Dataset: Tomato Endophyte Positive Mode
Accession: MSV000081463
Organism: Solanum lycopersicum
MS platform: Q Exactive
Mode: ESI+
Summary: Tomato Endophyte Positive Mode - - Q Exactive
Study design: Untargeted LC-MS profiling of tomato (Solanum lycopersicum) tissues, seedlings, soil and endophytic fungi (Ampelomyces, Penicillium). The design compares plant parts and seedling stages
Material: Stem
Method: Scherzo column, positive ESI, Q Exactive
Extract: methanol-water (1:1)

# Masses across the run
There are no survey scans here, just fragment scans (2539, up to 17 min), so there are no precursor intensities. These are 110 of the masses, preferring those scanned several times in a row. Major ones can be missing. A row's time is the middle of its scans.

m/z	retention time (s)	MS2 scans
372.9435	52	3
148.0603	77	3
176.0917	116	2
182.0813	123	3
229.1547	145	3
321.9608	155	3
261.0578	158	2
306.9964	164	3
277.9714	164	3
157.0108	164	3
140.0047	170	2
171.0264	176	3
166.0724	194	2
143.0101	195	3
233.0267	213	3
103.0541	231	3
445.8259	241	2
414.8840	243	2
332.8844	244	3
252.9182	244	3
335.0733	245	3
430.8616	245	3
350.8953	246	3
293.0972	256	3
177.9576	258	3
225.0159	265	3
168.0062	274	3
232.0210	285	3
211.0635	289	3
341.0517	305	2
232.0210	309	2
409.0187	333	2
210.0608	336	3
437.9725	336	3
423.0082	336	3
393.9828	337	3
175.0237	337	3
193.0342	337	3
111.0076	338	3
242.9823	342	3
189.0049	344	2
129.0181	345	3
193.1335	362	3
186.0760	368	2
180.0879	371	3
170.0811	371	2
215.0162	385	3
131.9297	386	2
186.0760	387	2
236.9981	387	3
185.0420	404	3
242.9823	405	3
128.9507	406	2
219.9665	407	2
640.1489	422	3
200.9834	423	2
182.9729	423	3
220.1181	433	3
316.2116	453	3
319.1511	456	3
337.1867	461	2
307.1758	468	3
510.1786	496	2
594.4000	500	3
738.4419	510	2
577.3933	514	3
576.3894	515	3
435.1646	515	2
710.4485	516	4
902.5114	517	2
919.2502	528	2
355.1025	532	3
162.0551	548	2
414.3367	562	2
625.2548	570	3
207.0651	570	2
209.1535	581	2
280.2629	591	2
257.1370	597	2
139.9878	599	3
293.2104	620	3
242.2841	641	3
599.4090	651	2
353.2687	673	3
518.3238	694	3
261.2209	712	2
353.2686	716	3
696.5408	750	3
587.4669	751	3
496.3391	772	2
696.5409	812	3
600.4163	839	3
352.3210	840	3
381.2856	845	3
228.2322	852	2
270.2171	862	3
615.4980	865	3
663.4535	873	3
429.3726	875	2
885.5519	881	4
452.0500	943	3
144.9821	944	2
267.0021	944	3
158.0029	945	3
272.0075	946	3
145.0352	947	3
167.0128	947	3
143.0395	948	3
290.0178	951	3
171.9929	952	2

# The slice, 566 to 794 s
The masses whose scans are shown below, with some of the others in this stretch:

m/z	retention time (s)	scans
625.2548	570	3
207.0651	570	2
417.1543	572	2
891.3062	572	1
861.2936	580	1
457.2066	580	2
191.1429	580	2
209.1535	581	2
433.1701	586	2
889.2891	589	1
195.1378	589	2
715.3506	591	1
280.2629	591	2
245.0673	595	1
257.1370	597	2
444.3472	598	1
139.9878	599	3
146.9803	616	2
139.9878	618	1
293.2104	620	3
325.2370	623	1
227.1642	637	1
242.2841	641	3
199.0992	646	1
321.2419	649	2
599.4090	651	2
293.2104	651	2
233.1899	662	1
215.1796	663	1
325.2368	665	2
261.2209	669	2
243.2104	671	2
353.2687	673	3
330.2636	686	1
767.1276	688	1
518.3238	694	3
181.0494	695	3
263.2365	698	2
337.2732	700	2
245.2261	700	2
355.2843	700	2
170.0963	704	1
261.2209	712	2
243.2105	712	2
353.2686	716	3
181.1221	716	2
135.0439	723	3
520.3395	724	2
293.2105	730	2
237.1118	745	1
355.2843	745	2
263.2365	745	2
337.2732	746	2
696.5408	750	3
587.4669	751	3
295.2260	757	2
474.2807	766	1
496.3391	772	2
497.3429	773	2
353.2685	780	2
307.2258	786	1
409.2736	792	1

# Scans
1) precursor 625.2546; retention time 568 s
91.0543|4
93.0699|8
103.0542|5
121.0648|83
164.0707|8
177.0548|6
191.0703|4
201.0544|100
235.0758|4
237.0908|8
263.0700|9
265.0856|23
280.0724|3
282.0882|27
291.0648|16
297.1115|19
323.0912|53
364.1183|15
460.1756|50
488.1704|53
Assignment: Tentatively Cannabisin D, COc1cc(C2c3cc(O)c(OC)cc3C=C(C(=O)NCCc3ccc(O)cc3)C2C(=O)NCCc2ccc(O)cc2)ccc1O or a related isomer (C36H36N2O8, [M+H]+).
Peaks: 488.1704 = C28H26NO7+ | 460.1756 = C27H26NO6+ | 364.1183 = C21H18NO5+ | 323.0912 = C19H15O5+ | 297.1115 = C18H17O4+ | 291.0648 = C18H11O4+ | 282.0882 = C17H14O4+• | 265.0856 = C17H13O3+ | 263.0700 = C17H11O3+ | 237.0908 = C16H13O2+ | 201.0544 = C12H9O3+ | 191.0703 = C11H11O3+ | 177.0548 = C10H9O3+ | 164.0707 = C9H10NO2+ | 121.0648 = C8H9O+ | 103.0542 = C8H7+ | 93.0699 = C7H9+ | 91.0543 = C7H7+
Chance of each structure for C36H36N2O8 [M+H]+: Cannabisin D, COc1cc(C2c3cc(O)c(OC)cc3C=C(C(=O)NCCc3ccc(O)cc3)C2C(=O)NCCc2ccc(O)cc2)ccc1O: 0.32 | COc1cc(C2c3cc(O)c(OC)cc3C(=CC(=O)NCCc3ccc(O)cc3)C2C(=O)NCCc2ccc(O)cc2)ccc1O: 0.08 | Grossamide or its isomer, COc1cc(C2Oc3c(OC)cc(C=CC(=O)NCCc4ccc(O)cc4)cc3C2C(=O)NCCc2ccc(O)cc2)ccc1O: 0.06 | Heliotropamide, COc1cc(C=C2C(=O)N(CCc3ccc(O)cc3)C(c3ccc(O)c(OC)c3)C2C(=O)NCCc2ccc(O)cc2)ccc1O: 0.03 | COc1cc(C=C(C(=O)NCCc2ccc(O)cc2)C(=Cc2ccc(O)c(OC)c2)C(=O)NCCc2ccc(O)cc2)ccc1O: 0.03 | none of these: 0.48

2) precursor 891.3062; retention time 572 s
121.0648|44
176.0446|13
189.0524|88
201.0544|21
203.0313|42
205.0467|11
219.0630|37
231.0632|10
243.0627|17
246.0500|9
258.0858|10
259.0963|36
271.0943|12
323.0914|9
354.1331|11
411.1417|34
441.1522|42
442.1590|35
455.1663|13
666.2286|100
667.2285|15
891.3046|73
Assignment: By mass alone: 121.0648 C8H9O+. No confident formula. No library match.

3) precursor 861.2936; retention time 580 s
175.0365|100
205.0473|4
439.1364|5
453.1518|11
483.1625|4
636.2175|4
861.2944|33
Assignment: Best ion formula, uncertain: C43H50NaO17+.
Peaks: 861.2944 = C43H50NaO17+ (precursor) | 453.1518 = C23H26NaO8+ | 439.1364 = C22H24NaO8+ | 205.0473 = C9H10NaO4+ | 175.0365 = C8H8NaO3+

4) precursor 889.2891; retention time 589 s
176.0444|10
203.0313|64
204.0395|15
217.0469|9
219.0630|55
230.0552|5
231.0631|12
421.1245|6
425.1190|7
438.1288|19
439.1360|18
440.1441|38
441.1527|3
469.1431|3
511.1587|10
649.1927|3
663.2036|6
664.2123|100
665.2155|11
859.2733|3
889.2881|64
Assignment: Likely formula C44H50O18 ([M+Na]+, ion C44H50NaO18+). Class: Furanoid lignans.
Peaks: 889.2881 = C44H50NaO18+ (precursor) | 663.2036 = C33H36NaO13+ | 440.1441 = C22H25NaO8+• | 439.1360 = C22H24NaO8+ | 438.1288 = C22H23NaO8+• | 421.1245 = C22H22NaO7+ | 231.0631 = C11H12NaO4+ | 219.0630 = C10H12NaO4+ | 217.0469 = C10H10NaO4+ | 204.0395 = C9H9NaO4+• | 203.0313 = C9H8NaO4+ | 176.0444 = C8H9NaO3+•
Chance of each structure for C44H50O18 [M+Na]+: COc1cc(C(=O)C(CO)Oc2c(OC)cc(C3OCC4C(c5cc(OC)c(OC(CO)C(=O)c6cc(OC)c(O)c(OC)c6)c(OC)c5)OCC34)cc2OC)cc(OC)c1O (in silico): 0.20 | none of these: 0.80

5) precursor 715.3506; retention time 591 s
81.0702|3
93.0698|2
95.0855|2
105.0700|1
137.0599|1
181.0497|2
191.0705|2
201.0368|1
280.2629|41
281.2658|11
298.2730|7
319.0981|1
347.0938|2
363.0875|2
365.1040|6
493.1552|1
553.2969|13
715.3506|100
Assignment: Likely formula C33H56O15 ([M+Na]+, ion C33H56NaO15+).

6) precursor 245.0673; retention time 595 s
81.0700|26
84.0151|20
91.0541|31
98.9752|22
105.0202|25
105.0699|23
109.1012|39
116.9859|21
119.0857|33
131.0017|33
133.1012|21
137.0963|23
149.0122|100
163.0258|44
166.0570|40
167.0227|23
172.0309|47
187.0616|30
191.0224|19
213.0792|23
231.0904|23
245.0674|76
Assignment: By mass alone: 137.0963 C9H13O+, 109.1012 C8H13+, 105.0699 C8H9+, 91.0541 C7H7+, 81.0700 C6H9+. Often a marker: 91.0541 (benzyl or tropylium); isomers are possible. No confident formula. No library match.

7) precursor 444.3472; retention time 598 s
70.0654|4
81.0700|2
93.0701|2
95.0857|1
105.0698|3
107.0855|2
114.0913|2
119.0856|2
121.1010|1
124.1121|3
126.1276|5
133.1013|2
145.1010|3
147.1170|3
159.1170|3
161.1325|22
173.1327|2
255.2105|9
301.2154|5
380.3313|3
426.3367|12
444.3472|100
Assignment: The ion is C28H46NO3+. Class: Steroids and steroid derivatives.
Peaks: 444.3472 = C28H46NO3+ (precursor) | 426.3367 = C28H44NO2+ | 380.3313 = C27H42N+ | 301.2154 = C20H29O2+ | 255.2105 = C19H27+ | 173.1327 = C13H17+ | 161.1325 = C12H17+ | 159.1170 = C12H15+ | 147.1170 = C11H15+ | 145.1010 = C11H13+ | 133.1013 = C10H13+ | 126.1276 = C8H16N+ | 124.1121 = C8H14N+ | 121.1010 = C9H13+ | 119.0856 = C9H11+ | 114.0913 = C6H12NO+ | 107.0855 = C8H11+ | 105.0698 = C8H9+ | 95.0857 = C7H11+ | 93.0701 = C7H9+ | 81.0700 = C6H9+ | 70.0654 = C4H8N+

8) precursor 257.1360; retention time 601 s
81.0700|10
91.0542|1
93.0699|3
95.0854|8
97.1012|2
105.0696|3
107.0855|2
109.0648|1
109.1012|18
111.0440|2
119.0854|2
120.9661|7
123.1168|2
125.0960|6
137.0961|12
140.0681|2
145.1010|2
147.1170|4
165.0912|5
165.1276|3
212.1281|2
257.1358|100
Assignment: Likely formula C11H22O5 ([M+Na]+, ion C11H22NaO5+). This ion alone may not settle the call.
Peaks: 257.1358 = C11H22NaO5+ (precursor) | 165.1276 = C11H17O+ | 165.0912 = C10H13O2+ | 137.0961 = C9H13O+ | 125.0960 = C8H13O+ | 123.1168 = C9H15+ | 119.0854 = C9H11+ | 111.0440 = C6H7O2+ | 109.1012 = C8H13+ | 109.0648 = C7H9O+ | 107.0855 = C8H11+ | 105.0696 = C8H9+ | 97.1012 = C7H13+ | 95.0854 = C7H11+ | 93.0699 = C7H9+ | 91.0542 = C7H7+ | 81.0700 = C6H9+

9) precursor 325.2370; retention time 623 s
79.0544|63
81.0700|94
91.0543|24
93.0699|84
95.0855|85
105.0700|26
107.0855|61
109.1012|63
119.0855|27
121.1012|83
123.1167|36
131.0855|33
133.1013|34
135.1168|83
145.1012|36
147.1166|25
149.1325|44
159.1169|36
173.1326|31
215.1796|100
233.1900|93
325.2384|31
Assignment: Likely the lipid MG 16:3 (C19H32O4, [M+H]+).
Peaks: 325.2384 = C19H33O4+ (precursor) | 233.1900 = C16H25O+ | 215.1796 = C16H23+ | 173.1326 = C13H17+ | 159.1169 = C12H15+ | 149.1325 = C11H17+ | 147.1166 = C11H15+ | 145.1012 = C11H13+ | 135.1168 = C10H15+ | 133.1013 = C10H13+ | 131.0855 = C10H11+ | 123.1167 = C9H15+ | 121.1012 = C9H13+ | 119.0855 = C9H11+ | 109.1012 = C8H13+ | 107.0855 = C8H11+ | 105.0700 = C8H9+ | 95.0855 = C7H11+ | 93.0699 = C7H9+ | 91.0543 = C7H7+ | 81.0700 = C6H9+ | 79.0544 = C6H7+

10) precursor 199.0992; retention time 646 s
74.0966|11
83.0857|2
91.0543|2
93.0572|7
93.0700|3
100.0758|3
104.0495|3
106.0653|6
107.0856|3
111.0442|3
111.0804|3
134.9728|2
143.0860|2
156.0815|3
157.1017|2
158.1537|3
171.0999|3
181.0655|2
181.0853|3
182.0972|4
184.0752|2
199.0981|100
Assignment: By mass alone: 157.1017 C12H13+, 156.0815 C11H10N+, 143.0860 C11H11+, 107.0856 C8H11+, 106.0653 C7H8N+, 104.0495 C7H6N+, 93.0700 C7H9+, 91.0543 C7H7+, 83.0857 C6H11+. Often a marker: 91.0543 (benzyl or tropylium); isomers are possible. Ranked ion formulas (unconfirmed): C10H16ClN2+, score 0.09. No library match.

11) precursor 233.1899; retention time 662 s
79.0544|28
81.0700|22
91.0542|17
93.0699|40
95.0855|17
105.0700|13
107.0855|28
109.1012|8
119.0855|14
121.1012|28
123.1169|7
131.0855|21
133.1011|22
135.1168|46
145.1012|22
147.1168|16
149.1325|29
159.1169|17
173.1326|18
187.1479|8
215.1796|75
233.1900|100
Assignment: The ion is C16H25O+.
Peaks: 233.1900 = C16H25O+ (precursor) | 215.1796 = C16H23+ | 187.1479 = C14H19+ | 173.1326 = C13H17+ | 159.1169 = C12H15+ | 149.1325 = C11H17+ | 147.1168 = C11H15+ | 145.1012 = C11H13+ | 135.1168 = C10H15+ | 133.1011 = C10H13+ | 131.0855 = C10H11+ | 123.1169 = C9H15+ | 121.1012 = C9H13+ | 119.0855 = C9H11+ | 109.1012 = C8H13+ | 107.0855 = C8H11+ | 105.0700 = C8H9+ | 95.0855 = C7H11+ | 93.0699 = C7H9+ | 91.0542 = C7H7+ | 81.0700 = C6H9+ | 79.0544 = C6H7+

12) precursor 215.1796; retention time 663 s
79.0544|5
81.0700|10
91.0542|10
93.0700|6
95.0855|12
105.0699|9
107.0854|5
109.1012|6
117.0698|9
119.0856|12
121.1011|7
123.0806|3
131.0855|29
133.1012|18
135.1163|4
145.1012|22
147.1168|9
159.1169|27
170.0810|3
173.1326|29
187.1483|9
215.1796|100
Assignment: The ion is C16H23+.
Peaks: 215.1796 = C16H23+ (precursor) | 187.1483 = C14H19+ | 173.1326 = C13H17+ | 159.1169 = C12H15+ | 147.1168 = C11H15+ | 145.1012 = C11H13+ | 135.1163 = C10H15+ | 133.1012 = C10H13+ | 131.0855 = C10H11+ | 121.1011 = C9H13+ | 119.0856 = C9H11+ | 117.0698 = C9H9+ | 109.1012 = C8H13+ | 107.0854 = C8H11+ | 105.0699 = C8H9+ | 95.0855 = C7H11+ | 93.0700 = C7H9+ | 91.0542 = C7H7+ | 81.0700 = C6H9+ | 79.0544 = C6H7+

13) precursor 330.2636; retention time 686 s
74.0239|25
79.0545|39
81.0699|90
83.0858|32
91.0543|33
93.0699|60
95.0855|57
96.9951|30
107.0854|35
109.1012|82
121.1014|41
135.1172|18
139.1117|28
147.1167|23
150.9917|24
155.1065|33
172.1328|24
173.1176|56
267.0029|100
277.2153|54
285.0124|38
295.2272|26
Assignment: The ion is C18H36NO4+.
Peaks: 295.2272 = C18H31O3+ | 277.2153 = C18H29O2+ | 173.1176 = C9H17O3+ | 172.1328 = C9H18NO2+ | 155.1065 = C9H15O2+ | 147.1167 = C11H15+ | 139.1117 = C9H15O+ | 135.1172 = C10H15+ | 121.1014 = C9H13+ | 109.1012 = C8H13+ | 107.0854 = C8H11+ | 95.0855 = C7H11+ | 93.0699 = C7H9+ | 91.0543 = C7H7+ | 83.0858 = C6H11+ | 81.0699 = C6H9+ | 79.0545 = C6H7+

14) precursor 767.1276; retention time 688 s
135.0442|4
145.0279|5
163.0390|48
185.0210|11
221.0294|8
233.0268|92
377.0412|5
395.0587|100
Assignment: The ion is C30H32NaO22+. Class: Organooxygen compounds.
Peaks: 395.0587 = C15H16NaO11+ | 233.0268 = C6H10NaO8+ | 221.0294 = C7H9O8+ | 185.0210 = C9H6NaO3+ | 163.0390 = C9H7O3+ | 145.0279 = C9H5O2+ | 135.0442 = C8H7O2+

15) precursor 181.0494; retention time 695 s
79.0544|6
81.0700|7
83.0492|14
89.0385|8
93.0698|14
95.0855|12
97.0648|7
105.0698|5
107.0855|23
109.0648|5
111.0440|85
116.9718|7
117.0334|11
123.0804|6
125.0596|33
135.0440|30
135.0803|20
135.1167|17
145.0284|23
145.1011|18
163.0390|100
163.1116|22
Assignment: The ion is C9H9O4+.
Peaks: 163.0390 = C9H7O3+ | 145.0284 = C9H5O2+ | 135.0440 = C8H7O2+ | 125.0596 = C7H9O2+ | 117.0334 = C8H5O+ | 111.0440 = C6H7O2+ | 109.0648 = C7H9O+ | 97.0648 = C6H9O+ | 93.0698 = C7H9+ | 89.0385 = C7H5+ | 83.0492 = C5H7O+ | 81.0700 = C6H9+ | 79.0544 = C6H7+

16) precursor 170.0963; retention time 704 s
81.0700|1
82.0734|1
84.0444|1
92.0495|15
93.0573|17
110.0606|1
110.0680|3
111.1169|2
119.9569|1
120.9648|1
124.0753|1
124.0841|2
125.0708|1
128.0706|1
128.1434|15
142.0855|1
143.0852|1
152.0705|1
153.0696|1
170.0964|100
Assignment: The ion is C12H12N+. Class: Benzene and substituted derivatives. This scan alone may not settle the call.
Peaks: 170.0964 = C12H12N+ (precursor) | 153.0696 = C12H9+ | 143.0852 = C11H11+ | 93.0573 = C6H7N+• | 92.0495 = C6H6N+ | 81.0700 = C6H9+

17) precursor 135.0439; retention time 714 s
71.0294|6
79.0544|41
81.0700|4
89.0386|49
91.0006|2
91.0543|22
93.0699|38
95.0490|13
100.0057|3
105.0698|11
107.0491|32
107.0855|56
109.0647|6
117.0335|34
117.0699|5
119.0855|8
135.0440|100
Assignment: Likely formula C8H6O2 ([M+H]+, ion C8H7O2+).
Peaks: 135.0440 = C8H7O2+ (precursor) | 117.0335 = C8H5O+ | 107.0491 = C7H7O+ | 91.0543 = C7H7+ | 89.0386 = C7H5+ | 79.0544 = C6H7+
Chance of each structure for C8H6O2 [M+H]+: Phthalide, O=C1OCc2ccccc21: 0.05 | cycloocta-2,5,7-triene-1,4-dione, O=c1ccccc(=O)cc1: 0.05 | 4H-1-benzofuran-2-one, O=C1C=C2CC=CC=C2O1: 0.04 | Phthalaldehyde, O=Cc1ccccc1C=O: 0.03 | none of these: 0.83

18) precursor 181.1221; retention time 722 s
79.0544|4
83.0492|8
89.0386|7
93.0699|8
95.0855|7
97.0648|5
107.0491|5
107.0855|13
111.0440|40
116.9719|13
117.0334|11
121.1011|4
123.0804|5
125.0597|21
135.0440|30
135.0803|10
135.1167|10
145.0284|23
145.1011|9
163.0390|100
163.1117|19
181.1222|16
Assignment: The ion is C11H17O2+. Some main peaks are unassigned, so the spectrum may be mixed.

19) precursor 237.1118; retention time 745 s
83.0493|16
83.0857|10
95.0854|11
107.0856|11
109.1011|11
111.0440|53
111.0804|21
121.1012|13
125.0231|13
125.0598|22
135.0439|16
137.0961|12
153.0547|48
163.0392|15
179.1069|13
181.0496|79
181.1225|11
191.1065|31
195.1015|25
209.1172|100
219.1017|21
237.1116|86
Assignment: The ion is C13H17O4+.
Peaks: 237.1116 = C13H17O4+ (precursor) | 219.1017 = C13H15O3+ | 209.1172 = C12H17O3+ | 195.1015 = C11H15O3+ | 191.1065 = C12H15O2+ | 181.1225 = C11H17O2+ | 181.0496 = C9H9O4+ | 179.1069 = C11H15O2+ | 163.0392 = C9H7O3+ | 153.0547 = C8H9O3+ | 137.0961 = C9H13O+ | 135.0439 = C8H7O2+ | 125.0598 = C7H9O2+ | 125.0231 = C6H5O3+ | 121.1012 = C9H13+ | 111.0804 = C7H11O+ | 111.0440 = C6H7O2+ | 109.1011 = C8H13+ | 107.0856 = C8H11+ | 95.0854 = C7H11+ | 83.0857 = C6H11+ | 83.0493 = C5H7O+

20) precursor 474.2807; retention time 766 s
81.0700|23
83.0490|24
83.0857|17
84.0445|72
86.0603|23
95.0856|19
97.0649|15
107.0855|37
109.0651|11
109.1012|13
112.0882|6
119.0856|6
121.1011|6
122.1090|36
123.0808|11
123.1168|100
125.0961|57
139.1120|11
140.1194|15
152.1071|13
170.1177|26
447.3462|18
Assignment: Best ion formula, uncertain: C22H40N3O8+. This ion alone may not settle the call.
Peaks: 170.1177 = C9H16NO2+ | 152.1071 = C9H14NO+ | 139.1120 = C9H15O+ | 125.0961 = C8H13O+ | 123.1168 = C9H15+ | 123.0808 = C8H11O+ | 121.1011 = C9H13+ | 119.0856 = C9H11+ | 109.1012 = C8H13+ | 109.0651 = C7H9O+ | 107.0855 = C8H11+ | 97.0649 = C6H9O+ | 95.0856 = C7H11+ | 86.0603 = C4H8NO+ | 84.0445 = C4H6NO+ | 83.0857 = C6H11+ | 83.0490 = C5H7O+ | 81.0700 = C6H9+

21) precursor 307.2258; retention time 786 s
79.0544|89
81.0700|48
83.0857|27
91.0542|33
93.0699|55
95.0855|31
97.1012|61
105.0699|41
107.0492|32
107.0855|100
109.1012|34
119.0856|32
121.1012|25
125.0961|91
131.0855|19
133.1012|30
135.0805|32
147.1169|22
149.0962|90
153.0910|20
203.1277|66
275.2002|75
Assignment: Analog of FA 18:4;O; mass difference +14.0157, +CH2. So [M+H]+ of C19H30O3. Suggests one more CH2 (methylated form or homolog). The link is tentative.
Peaks: 275.2002 = C18H27O2+ | 149.0962 = C10H13O+ | 147.1169 = C11H15+ | 135.0805 = C9H11O+ | 133.1012 = C10H13+ | 131.0855 = C10H11+ | 125.0961 = C8H13O+ | 121.1012 = C9H13+ | 119.0856 = C9H11+ | 109.1012 = C8H13+ | 107.0855 = C8H11+ | 107.0492 = C7H7O+ | 105.0699 = C8H9+ | 97.1012 = C7H13+ | 95.0855 = C7H11+ | 93.0699 = C7H9+ | 91.0542 = C7H7+ | 83.0857 = C6H11+ | 81.0700 = C6H9+ | 79.0544 = C6H7+

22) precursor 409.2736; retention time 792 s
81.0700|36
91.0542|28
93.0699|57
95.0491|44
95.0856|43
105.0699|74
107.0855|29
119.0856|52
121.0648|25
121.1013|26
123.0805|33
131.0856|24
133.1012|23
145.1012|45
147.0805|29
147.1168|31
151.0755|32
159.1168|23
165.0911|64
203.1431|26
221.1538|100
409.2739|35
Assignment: Likely formula C27H36O3 ([M+H]+, ion C27H37O3+). Class: Prenol lipids.
Peaks: 409.2739 = C27H37O3+ (precursor) | 221.1538 = C14H21O2+ | 203.1431 = C14H19O+ | 165.0911 = C10H13O2+ | 159.1168 = C12H15+ | 151.0755 = C9H11O2+ | 147.1168 = C11H15+ | 147.0805 = C10H11O+ | 145.1012 = C11H13+ | 133.1012 = C10H13+ | 131.0856 = C10H11+ | 123.0805 = C8H11O+ | 121.1013 = C9H13+ | 121.0648 = C8H9O+ | 119.0856 = C9H11+ | 107.0855 = C8H11+ | 105.0699 = C8H9+ | 95.0856 = C7H11+ | 95.0491 = C6H7O+ | 93.0699 = C7H9+ | 91.0542 = C7H7+ | 81.0700 = C6H9+
Chance of each structure for C27H36O3 [M+H]+: Apo-10'-violaxanthal, CC(C=CC=O)=CC=CC=C(C)C=CC=C(C)C=CC12OC1(C)CC(O)CC2(C)C: 0.23 | CC(C=CC=O)=CC=CC=C(C)C=CC=C(C)C1C=C2C(C)(C)CC(O)CC2(C)O1 (in silico): 0.05 | CC(=O)CCCC(C)(C)C(=O)C=CC(C)=CC=CC(C)=CC=CC=C(C)C=CC=O: 0.03 | none of these: 0.69

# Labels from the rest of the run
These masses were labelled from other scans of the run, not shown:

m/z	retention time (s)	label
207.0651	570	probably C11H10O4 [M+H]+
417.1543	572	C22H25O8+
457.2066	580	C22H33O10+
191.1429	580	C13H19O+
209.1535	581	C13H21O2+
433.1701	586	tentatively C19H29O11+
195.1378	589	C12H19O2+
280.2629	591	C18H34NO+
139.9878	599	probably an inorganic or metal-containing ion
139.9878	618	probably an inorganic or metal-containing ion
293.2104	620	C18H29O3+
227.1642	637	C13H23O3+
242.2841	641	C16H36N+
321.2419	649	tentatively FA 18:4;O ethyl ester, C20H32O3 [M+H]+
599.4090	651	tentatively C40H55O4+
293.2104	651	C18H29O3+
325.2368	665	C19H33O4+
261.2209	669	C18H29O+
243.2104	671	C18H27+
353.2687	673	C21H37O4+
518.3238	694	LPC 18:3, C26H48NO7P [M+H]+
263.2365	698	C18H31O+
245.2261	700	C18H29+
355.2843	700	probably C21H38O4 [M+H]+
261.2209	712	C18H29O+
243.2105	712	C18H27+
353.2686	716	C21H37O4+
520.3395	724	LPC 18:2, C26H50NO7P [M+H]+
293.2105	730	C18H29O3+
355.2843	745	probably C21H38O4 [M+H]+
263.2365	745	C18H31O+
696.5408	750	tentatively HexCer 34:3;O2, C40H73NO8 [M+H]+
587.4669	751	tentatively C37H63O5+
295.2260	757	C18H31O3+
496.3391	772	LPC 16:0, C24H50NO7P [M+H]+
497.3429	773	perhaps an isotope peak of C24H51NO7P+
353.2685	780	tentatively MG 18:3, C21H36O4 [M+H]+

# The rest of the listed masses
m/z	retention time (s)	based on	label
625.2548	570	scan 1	tentatively Cannabisin D or an isomer, C36H36N2O8 [M+H]+
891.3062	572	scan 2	unknown
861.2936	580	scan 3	tentatively C43H50NaO17+
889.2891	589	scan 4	probably C44H50O18 [M+Na]+
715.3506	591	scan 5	probably C33H56O15 [M+Na]+
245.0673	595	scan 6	unknown
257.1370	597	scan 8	probably C11H22O5 [M+Na]+
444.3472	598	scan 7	C28H46NO3+
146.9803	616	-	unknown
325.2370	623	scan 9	likely MG 16:3, C19H32O4 [M+H]+
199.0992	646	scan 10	unknown
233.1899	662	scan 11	C16H25O+
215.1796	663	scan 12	C16H23+
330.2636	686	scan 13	C18H36NO4+
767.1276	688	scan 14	C30H32NaO22+
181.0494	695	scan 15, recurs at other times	C9H9O4+ (perhaps background, or a peak's tail)
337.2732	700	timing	probably [M+H-H2O]+ of the molecule that gives 355.2843 (C21H38O4)
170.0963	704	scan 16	probably C12H12N+
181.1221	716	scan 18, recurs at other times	probably C11H17O2+ (the spectrum may be mixed) (perhaps background, or a peak's tail)
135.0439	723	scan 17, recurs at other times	probably C8H6O2 [M+H]+ (perhaps background, or a peak's tail)
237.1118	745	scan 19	C13H17O4+
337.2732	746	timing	probably [M+H-H2O]+ of the molecule that gives 355.2843 (C21H38O4)
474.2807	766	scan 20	tentatively C22H40N3O8+
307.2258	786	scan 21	probably C19H30O3 [M+H]+
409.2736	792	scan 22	probably C27H36O3 [M+H]+

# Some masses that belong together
- At 700 s, 2 masses probably come from one molecule, C21H38O4: 355.2843 [M+H]+ and 337.2732 [M+H-H2O]+.
- At 745 s, 2 masses probably come from one molecule, C21H38O4: 355.2843 [M+H]+ and 337.2732 [M+H-H2O]+.